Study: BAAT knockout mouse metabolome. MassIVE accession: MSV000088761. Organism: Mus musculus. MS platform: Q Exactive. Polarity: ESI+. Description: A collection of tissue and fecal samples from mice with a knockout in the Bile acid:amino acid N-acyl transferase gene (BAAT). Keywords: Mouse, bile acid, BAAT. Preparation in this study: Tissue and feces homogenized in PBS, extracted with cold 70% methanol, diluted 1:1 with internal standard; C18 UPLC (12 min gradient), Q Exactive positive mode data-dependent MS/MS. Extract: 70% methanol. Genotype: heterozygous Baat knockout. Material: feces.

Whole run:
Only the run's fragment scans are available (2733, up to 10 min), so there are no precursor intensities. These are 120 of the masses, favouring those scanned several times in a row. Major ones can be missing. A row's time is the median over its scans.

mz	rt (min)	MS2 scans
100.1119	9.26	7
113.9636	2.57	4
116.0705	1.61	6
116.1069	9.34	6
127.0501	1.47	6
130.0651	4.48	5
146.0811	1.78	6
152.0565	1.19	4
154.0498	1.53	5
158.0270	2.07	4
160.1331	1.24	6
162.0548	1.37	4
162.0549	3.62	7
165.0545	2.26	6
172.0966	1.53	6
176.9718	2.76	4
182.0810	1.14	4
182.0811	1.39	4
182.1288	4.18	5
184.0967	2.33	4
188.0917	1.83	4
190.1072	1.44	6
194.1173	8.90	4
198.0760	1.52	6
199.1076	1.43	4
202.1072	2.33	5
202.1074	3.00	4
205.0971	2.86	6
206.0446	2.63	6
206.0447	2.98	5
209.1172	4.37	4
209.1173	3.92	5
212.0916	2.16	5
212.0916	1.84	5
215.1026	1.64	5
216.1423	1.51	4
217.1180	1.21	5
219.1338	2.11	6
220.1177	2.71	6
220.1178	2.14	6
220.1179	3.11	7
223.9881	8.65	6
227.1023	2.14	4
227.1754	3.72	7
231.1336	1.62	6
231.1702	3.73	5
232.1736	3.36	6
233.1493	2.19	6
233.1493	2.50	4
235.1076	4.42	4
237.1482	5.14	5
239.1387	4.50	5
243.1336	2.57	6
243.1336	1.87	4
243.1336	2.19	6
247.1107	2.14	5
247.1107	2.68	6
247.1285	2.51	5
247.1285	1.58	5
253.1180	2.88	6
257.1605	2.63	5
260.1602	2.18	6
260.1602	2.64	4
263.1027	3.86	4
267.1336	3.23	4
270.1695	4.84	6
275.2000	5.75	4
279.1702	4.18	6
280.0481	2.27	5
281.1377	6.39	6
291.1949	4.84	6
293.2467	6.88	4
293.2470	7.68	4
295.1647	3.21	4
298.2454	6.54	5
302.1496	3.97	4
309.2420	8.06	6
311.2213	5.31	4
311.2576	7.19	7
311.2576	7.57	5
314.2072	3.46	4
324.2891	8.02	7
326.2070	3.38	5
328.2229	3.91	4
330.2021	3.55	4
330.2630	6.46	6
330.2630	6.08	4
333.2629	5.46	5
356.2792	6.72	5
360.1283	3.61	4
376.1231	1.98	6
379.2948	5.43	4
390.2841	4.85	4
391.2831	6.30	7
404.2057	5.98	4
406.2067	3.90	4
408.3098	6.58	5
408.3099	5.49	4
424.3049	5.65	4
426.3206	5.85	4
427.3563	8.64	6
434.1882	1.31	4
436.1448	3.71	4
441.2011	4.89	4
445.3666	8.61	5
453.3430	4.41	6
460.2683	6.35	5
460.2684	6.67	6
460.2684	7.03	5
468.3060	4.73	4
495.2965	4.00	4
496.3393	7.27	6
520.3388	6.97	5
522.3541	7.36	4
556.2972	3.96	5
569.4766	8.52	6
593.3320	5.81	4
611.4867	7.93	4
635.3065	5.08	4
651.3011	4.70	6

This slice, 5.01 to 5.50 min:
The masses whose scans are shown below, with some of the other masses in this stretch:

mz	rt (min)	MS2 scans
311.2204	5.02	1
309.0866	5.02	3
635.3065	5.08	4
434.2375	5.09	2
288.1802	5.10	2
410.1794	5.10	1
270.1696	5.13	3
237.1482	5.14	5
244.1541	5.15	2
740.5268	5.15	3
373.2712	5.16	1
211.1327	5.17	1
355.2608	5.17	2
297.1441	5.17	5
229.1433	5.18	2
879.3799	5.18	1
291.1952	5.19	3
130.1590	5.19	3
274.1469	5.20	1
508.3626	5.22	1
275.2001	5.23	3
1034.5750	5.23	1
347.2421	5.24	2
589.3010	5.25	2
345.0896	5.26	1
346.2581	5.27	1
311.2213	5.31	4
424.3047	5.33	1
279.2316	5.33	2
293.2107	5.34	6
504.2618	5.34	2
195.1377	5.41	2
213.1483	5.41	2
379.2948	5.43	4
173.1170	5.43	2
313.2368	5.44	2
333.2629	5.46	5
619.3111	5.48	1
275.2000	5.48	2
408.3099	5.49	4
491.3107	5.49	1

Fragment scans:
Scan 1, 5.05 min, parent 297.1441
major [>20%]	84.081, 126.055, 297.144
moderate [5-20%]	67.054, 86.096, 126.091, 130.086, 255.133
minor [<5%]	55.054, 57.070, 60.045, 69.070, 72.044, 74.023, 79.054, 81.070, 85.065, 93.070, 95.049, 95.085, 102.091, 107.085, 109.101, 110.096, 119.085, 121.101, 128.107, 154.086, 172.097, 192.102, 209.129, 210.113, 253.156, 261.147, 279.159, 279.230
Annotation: Ion C14H21N2O5+, likely [M+H]+ of C14H20N2O5; structure open. Estimated probability 0.95. Likely class: Carboxylic acids and derivatives.
Candidates for C14H20N2O5 [M+H]+, with the chance of each:
- CC(=O)NC(CCCCn1cc(O)c(=O)cc1C)C(=O)O (in silico) (0.10)
- CC(=O)NC(CCCCn1ccc(=O)c(O)c1C)C(=O)O (in silico) (0.07)
- something else (0.83)
Annotated peaks:
- 60.045 C2H6NO+
- 67.054 C5H7+
- 69.070 C5H9+
- 74.023 C2H4NO2+
- 81.070 C6H9+
- 84.081 C5H10N+
- 85.065 C5H9O+
- 86.096 C5H12N+
- 110.096 C7H12N+
- 126.055 C6H8NO2+
- 126.091 C7H12NO+
- 130.086 C6H12NO2+
- 210.113 C11H16NO3+ loss of C3H5NO2
- 255.133 C12H19N2O4+ loss of C2H2O
- 297.144 precursor

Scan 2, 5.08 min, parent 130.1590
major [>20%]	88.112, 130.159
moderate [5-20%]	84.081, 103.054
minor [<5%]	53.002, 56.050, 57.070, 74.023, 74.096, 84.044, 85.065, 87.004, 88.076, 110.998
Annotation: Ion formula C8H20N+; adduct and structure open. Estimated probability 0.98.
Annotated peaks:
- 57.070 C4H9+ loss of C4H11N
- 74.096 C4H12N+ loss of C4H8
- 88.112 C5H14N+ loss of C3H6
- 130.159 precursor

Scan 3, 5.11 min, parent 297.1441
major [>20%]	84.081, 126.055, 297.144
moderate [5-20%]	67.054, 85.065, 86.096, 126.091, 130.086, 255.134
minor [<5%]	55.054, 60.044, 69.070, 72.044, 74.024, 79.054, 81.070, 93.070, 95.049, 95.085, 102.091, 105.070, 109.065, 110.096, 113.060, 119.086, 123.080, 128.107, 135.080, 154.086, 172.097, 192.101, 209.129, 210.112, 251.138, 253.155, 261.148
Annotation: Ion C14H21N2O5+, likely [M+H]+ of C14H20N2O5; structure open. Estimated probability 0.95.
Candidates for C14H20N2O5 [M+H]+, with the chance of each:
- CC(=O)NC(CCCCn1cc(O)c(=O)cc1C)C(=O)O (in silico) (0.10)
- CC(=O)NC(CCCCn1ccc(=O)c(O)c1C)C(=O)O (in silico) (0.07)
- something else (0.83)
Annotated peaks:
- 60.044 C2H6NO+
- 67.054 C5H7+
- 69.070 C5H9+
- 84.081 C5H10N+
- 85.065 C5H9O+
- 86.096 C5H12N+
- 110.096 C7H12N+
- 126.055 C6H8NO2+
- 126.091 C7H12NO+
- 130.086 C6H12NO2+
- 154.086 C8H12NO2+
- 210.112 C11H16NO3+ loss of C3H5NO2
- 255.134 C12H19N2O4+ loss of C2H2O
- 297.144 precursor

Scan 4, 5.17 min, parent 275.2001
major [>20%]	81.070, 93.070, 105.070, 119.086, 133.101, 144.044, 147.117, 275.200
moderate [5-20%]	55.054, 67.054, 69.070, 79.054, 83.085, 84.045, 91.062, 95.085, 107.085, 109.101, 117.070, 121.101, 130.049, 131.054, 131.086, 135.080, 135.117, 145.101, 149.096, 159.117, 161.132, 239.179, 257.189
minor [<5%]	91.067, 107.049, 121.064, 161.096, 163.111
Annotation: Ion formula C18H27O2+; adduct and structure open. Estimated probability 1.00.
Annotated peaks:
- 55.054 C4H7+
- 67.054 C5H7+
- 69.070 C5H9+
- 79.054 C6H7+
- 81.070 C6H9+
- 83.085 C6H11+
- 93.070 C7H9+
- 95.085 C7H11+
- 105.070 C8H9+
- 107.049 C7H7O+
- 107.085 C8H11+
- 109.101 C8H13+
- 117.070 C9H9+
- 119.086 C9H11+
- 121.064 C8H9O+
- 121.101 C9H13+
- 131.086 C10H11+
- 133.101 C10H13+
- 135.080 C9H11O+
- 135.117 C10H15+
- 145.101 C11H13+
- 147.117 C11H15+
- 149.096 C10H13O+
- 159.117 C12H15+
- 161.096 C11H13O+
- 161.132 C12H17+
- 163.111 C11H15O+
- 239.179 C18H23+ loss of 2 H2O
- 257.189 C18H25O+ loss of H2O
- 275.200 precursor

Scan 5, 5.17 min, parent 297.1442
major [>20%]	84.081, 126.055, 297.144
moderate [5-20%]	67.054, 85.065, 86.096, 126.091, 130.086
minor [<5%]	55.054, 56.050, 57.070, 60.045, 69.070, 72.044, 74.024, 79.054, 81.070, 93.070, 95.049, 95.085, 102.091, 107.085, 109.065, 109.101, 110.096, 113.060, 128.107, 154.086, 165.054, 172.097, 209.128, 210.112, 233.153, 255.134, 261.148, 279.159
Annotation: Ion C14H21N2O5+, likely [M+H]+ of C14H20N2O5; structure open. Estimated probability 0.95. Likely class: Carboxylic acids and derivatives.
Candidates for C14H20N2O5 [M+H]+, with the chance of each:
- CC(=O)NC(CCCCn1cc(O)c(=O)cc1C)C(=O)O (in silico) (0.10)
- CC(=O)NC(CCCCn1ccc(=O)c(O)c1C)C(=O)O (in silico) (0.07)
- something else (0.83)
Annotated peaks:
- 60.045 C2H6NO+
- 67.054 C5H7+
- 69.070 C5H9+
- 84.081 C5H10N+
- 85.065 C5H9O+
- 86.096 C5H12N+
- 110.096 C7H12N+
- 126.055 C6H8NO2+
- 126.091 C7H12NO+
- 130.086 C6H12NO2+
- 154.086 C8H12NO2+
- 210.112 C11H16NO3+ loss of C3H5NO2
- 255.134 C12H19N2O4+ loss of C2H2O
- 297.144 precursor

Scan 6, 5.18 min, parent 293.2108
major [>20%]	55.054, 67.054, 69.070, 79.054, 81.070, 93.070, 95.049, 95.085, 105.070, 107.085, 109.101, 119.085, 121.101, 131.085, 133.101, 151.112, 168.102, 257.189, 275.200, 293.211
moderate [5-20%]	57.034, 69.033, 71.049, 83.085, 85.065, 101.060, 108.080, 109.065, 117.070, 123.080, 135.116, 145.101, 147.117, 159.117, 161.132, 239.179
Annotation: Ion formula C18H29O3+; adduct and structure open. Estimated probability 1.00.
Annotated peaks:
- 55.054 C4H7+
- 57.034 C3H5O+
- 67.054 C5H7+
- 69.033 C4H5O+
- 69.070 C5H9+
- 71.049 C4H7O+
- 79.054 C6H7+
- 81.070 C6H9+
- 83.085 C6H11+
- 85.065 C5H9O+
- 93.070 C7H9+
- 95.049 C6H7O+
- 95.085 C7H11+
- 101.060 C5H9O2+
- 105.070 C8H9+
- 107.085 C8H11+
- 109.065 C7H9O+
- 109.101 C8H13+
- 117.070 C9H9+
- 119.085 C9H11+
- 121.101 C9H13+
- 123.080 C8H11O+
- 131.085 C10H11+
- 133.101 C10H13+
- 135.116 C10H15+
- 145.101 C11H13+
- 147.117 C11H15+
- 151.112 C10H15O+
- 159.117 C12H15+
- 161.132 C12H17+
- 239.179 C18H23+ loss of 3 H2O
- 257.189 C18H25O+ loss of 2 H2O
- 275.200 C18H27O2+ loss of H2O
- 293.211 precursor

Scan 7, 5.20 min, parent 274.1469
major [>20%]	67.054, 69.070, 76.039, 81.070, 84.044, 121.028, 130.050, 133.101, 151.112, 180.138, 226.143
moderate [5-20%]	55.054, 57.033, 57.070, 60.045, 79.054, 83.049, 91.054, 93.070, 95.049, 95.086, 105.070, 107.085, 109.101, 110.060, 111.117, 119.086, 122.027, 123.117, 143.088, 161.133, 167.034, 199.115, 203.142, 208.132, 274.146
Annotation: Ion C13H24NO3S+, likely [M+H]+ of C13H23NO3S; structure open. Estimated probability 0.77.
Candidates for C13H23NO3S [M+H]+, with the chance of each:
- CSCCCCCCCC=CC(=O)NCC(=O)O (in silico) (0.15)
- something else (0.85)
Annotated peaks:
- 55.054 C4H7+
- 57.033 C3H5O+
- 57.070 C4H9+
- 60.045 C2H6NO+
- 67.054 C5H7+
- 69.070 C5H9+
- 76.039 C2H6NO2+
- 79.054 C6H7+
- 81.070 C6H9+
- 83.049 C5H7O+
- 84.044 C4H6NO+
- 91.054 C7H7+
- 93.070 C7H9+
- 95.049 C6H7O+
- 95.086 C7H11+
- 105.070 C8H9+
- 107.085 C8H11+
- 109.101 C8H13+
- 110.060 C6H8NO+
- 111.117 C8H15+
- 119.086 C9H11+
- 121.028 C7H5O2+
- 122.027 C3H8NO2S+
- 123.117 C9H15+
- 130.050 C5H8NO3+
- 133.101 C10H13+
- 143.088 C8H15S+
- 151.112 C10H15O+
- 161.133 C12H17+
- 180.138 C11H18NO+ loss of C2H6O2S
- 199.115 C11H19OS+ loss of C2H5NO2
- 208.132 C12H18NO2+
- 226.143 C12H20NO3+ loss of CH4S
- 274.146 precursor

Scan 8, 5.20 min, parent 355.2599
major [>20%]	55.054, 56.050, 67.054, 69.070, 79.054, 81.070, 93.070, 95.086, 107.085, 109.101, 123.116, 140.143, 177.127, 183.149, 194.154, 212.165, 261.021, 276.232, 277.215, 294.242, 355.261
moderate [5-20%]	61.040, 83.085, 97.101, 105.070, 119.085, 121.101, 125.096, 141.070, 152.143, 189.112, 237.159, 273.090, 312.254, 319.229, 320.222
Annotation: Mass differences fit H2O + NH3 to 320.222, HNCO to 312.254. Fragments with one fitting formula: 152.143 C10H18N+, 141.070 C11H9+, 140.143 C9H18N+, 125.096 C8H13O+, 123.116 C9H15+, 121.101 C9H13+, 119.085 C9H11+, 109.101 C8H13+, 107.085 C8H11+, 105.070 C8H9+, 97.101 C7H13+, 95.086 C7H11+, 93.070 C7H9+, 83.085 C6H11+, 81.070 C6H9+, 79.054 C6H7+, 69.070 C5H9+, 67.054 C5H7+, 56.050 C3H6N+, 55.054 C4H7+. No confident formula. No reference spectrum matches.

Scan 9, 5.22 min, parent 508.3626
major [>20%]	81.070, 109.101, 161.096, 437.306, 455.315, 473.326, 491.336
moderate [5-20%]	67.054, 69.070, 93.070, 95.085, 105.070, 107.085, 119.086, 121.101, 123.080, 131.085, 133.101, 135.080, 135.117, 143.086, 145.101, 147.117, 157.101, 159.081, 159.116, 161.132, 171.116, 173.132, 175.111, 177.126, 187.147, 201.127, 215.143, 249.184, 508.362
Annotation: Ion C29H50NO6+, likely [M+NH4]+ of C29H46O6; structure open. Estimated probability 0.97.
Annotated peaks:
- 67.054 C5H7+
- 69.070 C5H9+
- 81.070 C6H9+
- 93.070 C7H9+
- 95.085 C7H11+
- 105.070 C8H9+
- 107.085 C8H11+
- 109.101 C8H13+
- 119.086 C9H11+
- 121.101 C9H13+
- 123.080 C8H11O+
- 131.085 C10H11+
- 133.101 C10H13+
- 135.080 C9H11O+
- 135.117 C10H15+
- 143.086 C11H11+
- 145.101 C11H13+
- 147.117 C11H15+
- 157.101 C12H13+
- 159.081 C11H11O+
- 159.116 C12H15+
- 161.096 C11H13O+
- 161.132 C12H17+
- 171.116 C13H15+
- 173.132 C13H17+
- 175.111 C12H15O+
- 177.126 C12H17O+
- 187.147 C14H19+
- 201.127 C14H17O+
- 215.143 C15H19O+
- 249.184 C16H25O2+
- 437.306 C29H41O3+
- 455.315 C29H43O4+ loss of 2 H2O + NH3
- 473.326 C29H45O5+ loss of H2O + NH3
- 491.336 C29H47O6+ loss of NH3
- 508.362 precursor

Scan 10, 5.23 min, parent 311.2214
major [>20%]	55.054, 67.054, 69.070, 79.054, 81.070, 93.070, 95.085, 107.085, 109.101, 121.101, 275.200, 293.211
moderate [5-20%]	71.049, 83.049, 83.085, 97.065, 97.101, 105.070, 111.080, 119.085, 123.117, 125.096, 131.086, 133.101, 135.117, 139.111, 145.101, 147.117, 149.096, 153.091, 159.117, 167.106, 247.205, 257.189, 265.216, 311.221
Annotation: Ion formula C18H31O4+; adduct and structure open. Estimated probability 1.00.
Annotated peaks:
- 55.054 C4H7+
- 67.054 C5H7+
- 69.070 C5H9+
- 71.049 C4H7O+
- 79.054 C6H7+
- 81.070 C6H9+
- 83.049 C5H7O+
- 83.085 C6H11+
- 93.070 C7H9+
- 95.085 C7H11+
- 97.065 C6H9O+
- 97.101 C7H13+
- 105.070 C8H9+
- 107.085 C8H11+
- 109.101 C8H13+
- 111.080 C7H11O+
- 119.085 C9H11+
- 121.101 C9H13+
- 123.117 C9H15+
- 125.096 C8H13O+
- 131.086 C10H11+
- 133.101 C10H13+
- 135.117 C10H15+
- 139.111 C9H15O+
- 145.101 C11H13+
- 147.117 C11H15+
- 149.096 C10H13O+
- 153.091 C9H13O2+
- 159.117 C12H15+
- 167.106 C10H15O2+
- 247.205 C17H27O+ loss of CH2O2 + H2O
- 257.189 C18H25O+ loss of 3 H2O
- 265.216 C17H29O2+ loss of CH2O2
- 275.200 C18H27O2+ loss of 2 H2O
- 293.211 C18H29O3+ loss of H2O
- 311.221 precursor

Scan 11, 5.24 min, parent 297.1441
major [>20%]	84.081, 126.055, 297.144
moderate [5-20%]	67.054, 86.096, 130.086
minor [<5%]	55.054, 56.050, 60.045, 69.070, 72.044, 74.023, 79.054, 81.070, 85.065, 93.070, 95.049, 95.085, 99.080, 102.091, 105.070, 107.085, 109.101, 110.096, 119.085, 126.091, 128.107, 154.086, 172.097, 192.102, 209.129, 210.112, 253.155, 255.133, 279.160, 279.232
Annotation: Ion C14H21N2O5+, likely [M+H]+ of C14H20N2O5; structure open. Estimated probability 0.95.
Candidates for C14H20N2O5 [M+H]+, with the chance of each:
- CC(=O)NC(CCCCn1cc(O)c(=O)cc1C)C(=O)O (in silico) (0.10)
- CC(=O)NC(CCCCn1ccc(=O)c(O)c1C)C(=O)O (in silico) (0.07)
- something else (0.83)
Annotated peaks:
- 60.045 C2H6NO+
- 67.054 C5H7+
- 69.070 C5H9+
- 81.070 C6H9+
- 84.081 C5H10N+
- 85.065 C5H9O+
- 86.096 C5H12N+
- 95.085 C7H11+
- 110.096 C7H12N+
- 126.055 C6H8NO2+
- 126.091 C7H12NO+
- 130.086 C6H12NO2+
- 154.086 C8H12NO2+
- 255.133 C12H19N2O4+ loss of C2H2O
- 297.144 precursor

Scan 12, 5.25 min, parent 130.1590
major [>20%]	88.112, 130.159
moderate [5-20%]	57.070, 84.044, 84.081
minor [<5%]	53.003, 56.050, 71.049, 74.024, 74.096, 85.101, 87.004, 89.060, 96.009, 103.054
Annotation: Ion formula C8H20N+; adduct and structure open. Estimated probability 0.98.
Annotated peaks:
- 57.070 C4H9+ loss of C4H11N
- 74.096 C4H12N+ loss of C4H8
- 88.112 C5H14N+ loss of C3H6
- 130.159 precursor

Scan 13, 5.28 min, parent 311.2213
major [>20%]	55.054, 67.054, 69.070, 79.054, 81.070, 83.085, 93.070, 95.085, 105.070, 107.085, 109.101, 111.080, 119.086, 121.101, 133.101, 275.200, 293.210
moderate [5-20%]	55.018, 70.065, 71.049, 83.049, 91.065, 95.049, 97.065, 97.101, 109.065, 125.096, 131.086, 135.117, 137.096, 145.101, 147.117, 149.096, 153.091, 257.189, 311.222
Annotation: The ion is best explained as C18H31O4+.
Annotated peaks:
- 55.018 C3H3O+
- 55.054 C4H7+
- 67.054 C5H7+
- 69.070 C5H9+
- 71.049 C4H7O+
- 79.054 C6H7+
- 81.070 C6H9+
- 83.049 C5H7O+
- 83.085 C6H11+
- 93.070 C7H9+
- 95.049 C6H7O+
- 95.085 C7H11+
- 97.065 C6H9O+
- 97.101 C7H13+
- 105.070 C8H9+
- 107.085 C8H11+
- 109.065 C7H9O+
- 109.101 C8H13+
- 111.080 C7H11O+
- 119.086 C9H11+
- 121.101 C9H13+
- 125.096 C8H13O+
- 131.086 C10H11+
- 133.101 C10H13+
- 135.117 C10H15+
- 137.096 C9H13O+
- 145.101 C11H13+
- 147.117 C11H15+
- 149.096 C10H13O+
- 153.091 C9H13O2+
- 257.189 C18H25O+ loss of 3 H2O
- 275.200 C18H27O2+ loss of 2 H2O
- 293.210 C18H29O3+ loss of H2O
- 311.222 precursor

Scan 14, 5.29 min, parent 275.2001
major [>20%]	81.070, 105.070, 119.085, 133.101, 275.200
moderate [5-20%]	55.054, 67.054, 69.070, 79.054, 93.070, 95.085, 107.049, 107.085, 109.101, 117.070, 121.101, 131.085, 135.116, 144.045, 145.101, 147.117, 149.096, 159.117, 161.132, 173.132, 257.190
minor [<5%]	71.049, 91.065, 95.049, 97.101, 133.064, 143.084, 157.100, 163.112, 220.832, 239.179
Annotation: Ion formula C18H27O2+; adduct and structure open. Possibly formed in the source. Estimated probability 1.00.
Annotated peaks:
- 55.054 C4H7+
- 67.054 C5H7+
- 69.070 C5H9+
- 71.049 C4H7O+
- 79.054 C6H7+
- 81.070 C6H9+
- 93.070 C7H9+
- 95.049 C6H7O+
- 95.085 C7H11+
- 97.101 C7H13+
- 105.070 C8H9+
- 107.049 C7H7O+
- 107.085 C8H11+
- 109.101 C8H13+
- 117.070 C9H9+
- 119.085 C9H11+
- 121.101 C9H13+
- 131.085 C10H11+
- 133.064 C9H9O+
- 133.101 C10H13+
- 135.116 C10H15+
- 143.084 C11H11+
- 145.101 C11H13+
- 147.117 C11H15+
- 149.096 C10H13O+
- 157.100 C12H13+
- 159.117 C12H15+
- 161.132 C12H17+
- 163.112 C11H15O+
- 173.132 C13H17+
- 239.179 C18H23+ loss of 2 H2O
- 257.190 C18H25O+ loss of H2O
- 275.200 precursor

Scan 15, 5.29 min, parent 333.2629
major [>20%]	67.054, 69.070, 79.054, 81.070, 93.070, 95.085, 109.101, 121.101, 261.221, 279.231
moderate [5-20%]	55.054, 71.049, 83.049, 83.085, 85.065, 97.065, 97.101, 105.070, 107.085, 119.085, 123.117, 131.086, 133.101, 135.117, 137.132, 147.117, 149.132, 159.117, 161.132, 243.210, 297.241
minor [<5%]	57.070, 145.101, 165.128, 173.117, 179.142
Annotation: Ion C18H37O5+, likely [M+H]+ of C18H36O5; structure open. Estimated probability 0.98. Likely class: Fatty Acyls.
Candidates for C18H36O5 [M+H]+, with the chance of each:
- CCCCCC(O)C(O)CC(O)CCCCCCCCC(=O)O (in silico) (0.05)
- 9,10,13-trihydroxystearic acid, CCCCCC(O)CCC(O)C(O)CCCCCCCC(=O)O (0.04)
- 9,12,13-trihydroxyoctadecanoic acid, CCCCCC(O)C(O)CCC(O)CCCCCCCC(=O)O (in silico) (0.03)
- something else (0.88)
Annotated peaks:
- 55.054 C4H7+
- 57.070 C4H9+
- 67.054 C5H7+
- 69.070 C5H9+
- 71.049 C4H7O+
- 79.054 C6H7+
- 81.070 C6H9+
- 83.049 C5H7O+
- 83.085 C6H11+
- 85.065 C5H9O+
- 93.070 C7H9+
- 95.085 C7H11+
- 97.065 C6H9O+
- 97.101 C7H13+
- 105.070 C8H9+
- 107.085 C8H11+
- 109.101 C8H13+
- 119.085 C9H11+
- 121.101 C9H13+
- 123.117 C9H15+
- 131.086 C10H11+
- 133.101 C10H13+
- 135.117 C10H15+
- 137.132 C10H17+
- 145.101 C11H13+
- 147.117 C11H15+
- 149.132 C11H17+
- 159.117 C12H15+
- 161.132 C12H17+
- 165.128 C11H17O+
- 179.142 C12H19O+
- 243.210 C18H27+
- 261.221 C18H29O+
- 279.231 C18H31O2+ loss of 3 H2O
- 297.241 C18H33O3+ loss of 2 H2O

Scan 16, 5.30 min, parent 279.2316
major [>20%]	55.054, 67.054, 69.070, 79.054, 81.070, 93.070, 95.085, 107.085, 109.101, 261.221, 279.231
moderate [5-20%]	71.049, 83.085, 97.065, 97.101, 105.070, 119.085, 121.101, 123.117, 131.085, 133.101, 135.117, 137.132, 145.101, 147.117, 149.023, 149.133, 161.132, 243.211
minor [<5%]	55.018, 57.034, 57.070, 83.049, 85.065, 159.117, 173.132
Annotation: Ion formula C18H31O2+; adduct and structure open. Estimated probability 1.00. Likely class: Fatty Acyls.
Annotated peaks:
- 55.018 C3H3O+
- 55.054 C4H7+
- 57.034 C3H5O+
- 57.070 C4H9+
- 67.054 C5H7+
- 69.070 C5H9+
- 71.049 C4H7O+
- 79.054 C6H7+
- 81.070 C6H9+
- 83.049 C5H7O+
- 83.085 C6H11+
- 85.065 C5H9O+
- 93.070 C7H9+
- 95.085 C7H11+
- 97.065 C6H9O+
- 97.101 C7H13+
- 105.070 C8H9+
- 107.085 C8H11+
- 109.101 C8H13+
- 119.085 C9H11+
- 121.101 C9H13+
- 123.117 C9H15+
- 131.085 C10H11+
- 133.101 C10H13+
- 135.117 C10H15+
- 137.132 C10H17+
- 145.101 C11H13+
- 147.117 C11H15+
- 149.133 C11H17+
- 161.132 C12H17+
- 243.211 C18H27+ loss of 2 H2O
- 261.221 C18H29O+ loss of H2O
- 279.231 precursor

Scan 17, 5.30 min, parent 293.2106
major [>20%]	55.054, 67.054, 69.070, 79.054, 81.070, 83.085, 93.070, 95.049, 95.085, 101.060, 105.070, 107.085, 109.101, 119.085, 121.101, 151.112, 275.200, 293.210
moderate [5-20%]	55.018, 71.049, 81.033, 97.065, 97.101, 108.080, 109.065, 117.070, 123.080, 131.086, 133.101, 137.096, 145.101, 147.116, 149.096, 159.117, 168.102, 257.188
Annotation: Ion formula C18H29O3+; adduct and structure open. Estimated probability 1.00.
Annotated peaks:
- 55.018 C3H3O+
- 55.054 C4H7+
- 67.054 C5H7+
- 69.070 C5H9+
- 71.049 C4H7O+
- 79.054 C6H7+
- 81.033 C5H5O+
- 81.070 C6H9+
- 83.085 C6H11+
- 93.070 C7H9+
- 95.049 C6H7O+
- 95.085 C7H11+
- 97.065 C6H9O+
- 97.101 C7H13+
- 101.060 C5H9O2+
- 105.070 C8H9+
- 107.085 C8H11+
- 109.065 C7H9O+
- 109.101 C8H13+
- 117.070 C9H9+
- 119.085 C9H11+
- 121.101 C9H13+
- 123.080 C8H11O+
- 131.086 C10H11+
- 133.101 C10H13+
- 137.096 C9H13O+
- 145.101 C11H13+
- 147.116 C11H15+
- 149.096 C10H13O+
- 151.112 C10H15O+
- 159.117 C12H15+
- 275.200 C18H27O2+ loss of H2O
- 293.210 precursor

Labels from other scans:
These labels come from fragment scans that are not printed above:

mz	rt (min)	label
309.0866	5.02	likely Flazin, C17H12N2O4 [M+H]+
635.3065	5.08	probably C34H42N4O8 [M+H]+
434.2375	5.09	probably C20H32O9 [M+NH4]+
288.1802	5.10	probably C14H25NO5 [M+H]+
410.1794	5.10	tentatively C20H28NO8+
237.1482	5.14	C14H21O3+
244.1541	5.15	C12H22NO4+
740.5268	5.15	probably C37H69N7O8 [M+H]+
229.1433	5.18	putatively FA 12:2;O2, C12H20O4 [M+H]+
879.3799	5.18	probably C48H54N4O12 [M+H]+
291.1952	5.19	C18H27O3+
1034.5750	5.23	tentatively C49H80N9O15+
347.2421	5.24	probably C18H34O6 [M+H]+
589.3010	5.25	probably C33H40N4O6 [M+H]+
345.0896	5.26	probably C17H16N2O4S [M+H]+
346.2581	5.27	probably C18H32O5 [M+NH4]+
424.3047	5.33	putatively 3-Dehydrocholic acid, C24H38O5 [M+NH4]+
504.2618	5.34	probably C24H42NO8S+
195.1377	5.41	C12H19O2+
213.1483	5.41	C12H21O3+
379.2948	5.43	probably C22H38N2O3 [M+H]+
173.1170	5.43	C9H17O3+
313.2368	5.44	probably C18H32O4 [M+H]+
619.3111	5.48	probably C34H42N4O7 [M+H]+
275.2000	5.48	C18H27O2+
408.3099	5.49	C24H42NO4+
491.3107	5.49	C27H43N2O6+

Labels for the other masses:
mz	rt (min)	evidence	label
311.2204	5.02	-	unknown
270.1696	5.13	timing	probably [M+H-H2O]+ of the molecule that gives 288.1802 (C14H25NO5)
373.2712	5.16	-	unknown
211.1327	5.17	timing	probably [M+H-H2O]+ of the molecule that gives 229.1433 (putatively FA 12:2;O2)
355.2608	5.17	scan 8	unknown
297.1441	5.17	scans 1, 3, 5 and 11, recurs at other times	probably C14H20N2O5 [M+H]+ (perhaps background, or a peak's tail)
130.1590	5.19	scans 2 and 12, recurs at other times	C8H20N+ (perhaps background, or a peak's tail)
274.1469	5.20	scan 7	probably C13H23NO3S [M+H]+
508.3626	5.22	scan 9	probably C29H46O6 [M+NH4]+
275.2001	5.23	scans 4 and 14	C18H27O2+
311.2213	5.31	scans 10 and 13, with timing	probably [M+H-2H2O]+ of the molecule that gives 347.2421 (C18H34O6)
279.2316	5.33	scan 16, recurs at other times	C18H31O2+ (perhaps background, or a peak's tail)
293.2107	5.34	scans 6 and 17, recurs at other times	C18H29O3+ (perhaps background, or a peak's tail)
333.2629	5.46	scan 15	probably C18H36O5 [M+H]+

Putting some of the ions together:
- At 5.10 min, 2 masses probably come from one molecule, C14H25NO5: 288.1802 [M+H]+ and 270.1696 [M+H-H2O]+.
- At 5.18 min, 2 masses probably come from one molecule, putatively FA 12:2;O2 (C12H20O4): 229.1433 [M+H]+ and 211.1327 [M+H-H2O]+.
- At 5.24 min, 2 masses probably come from one molecule, C18H34O6: 347.2421 [M+H]+ and 311.2213 [M+H-2H2O]+.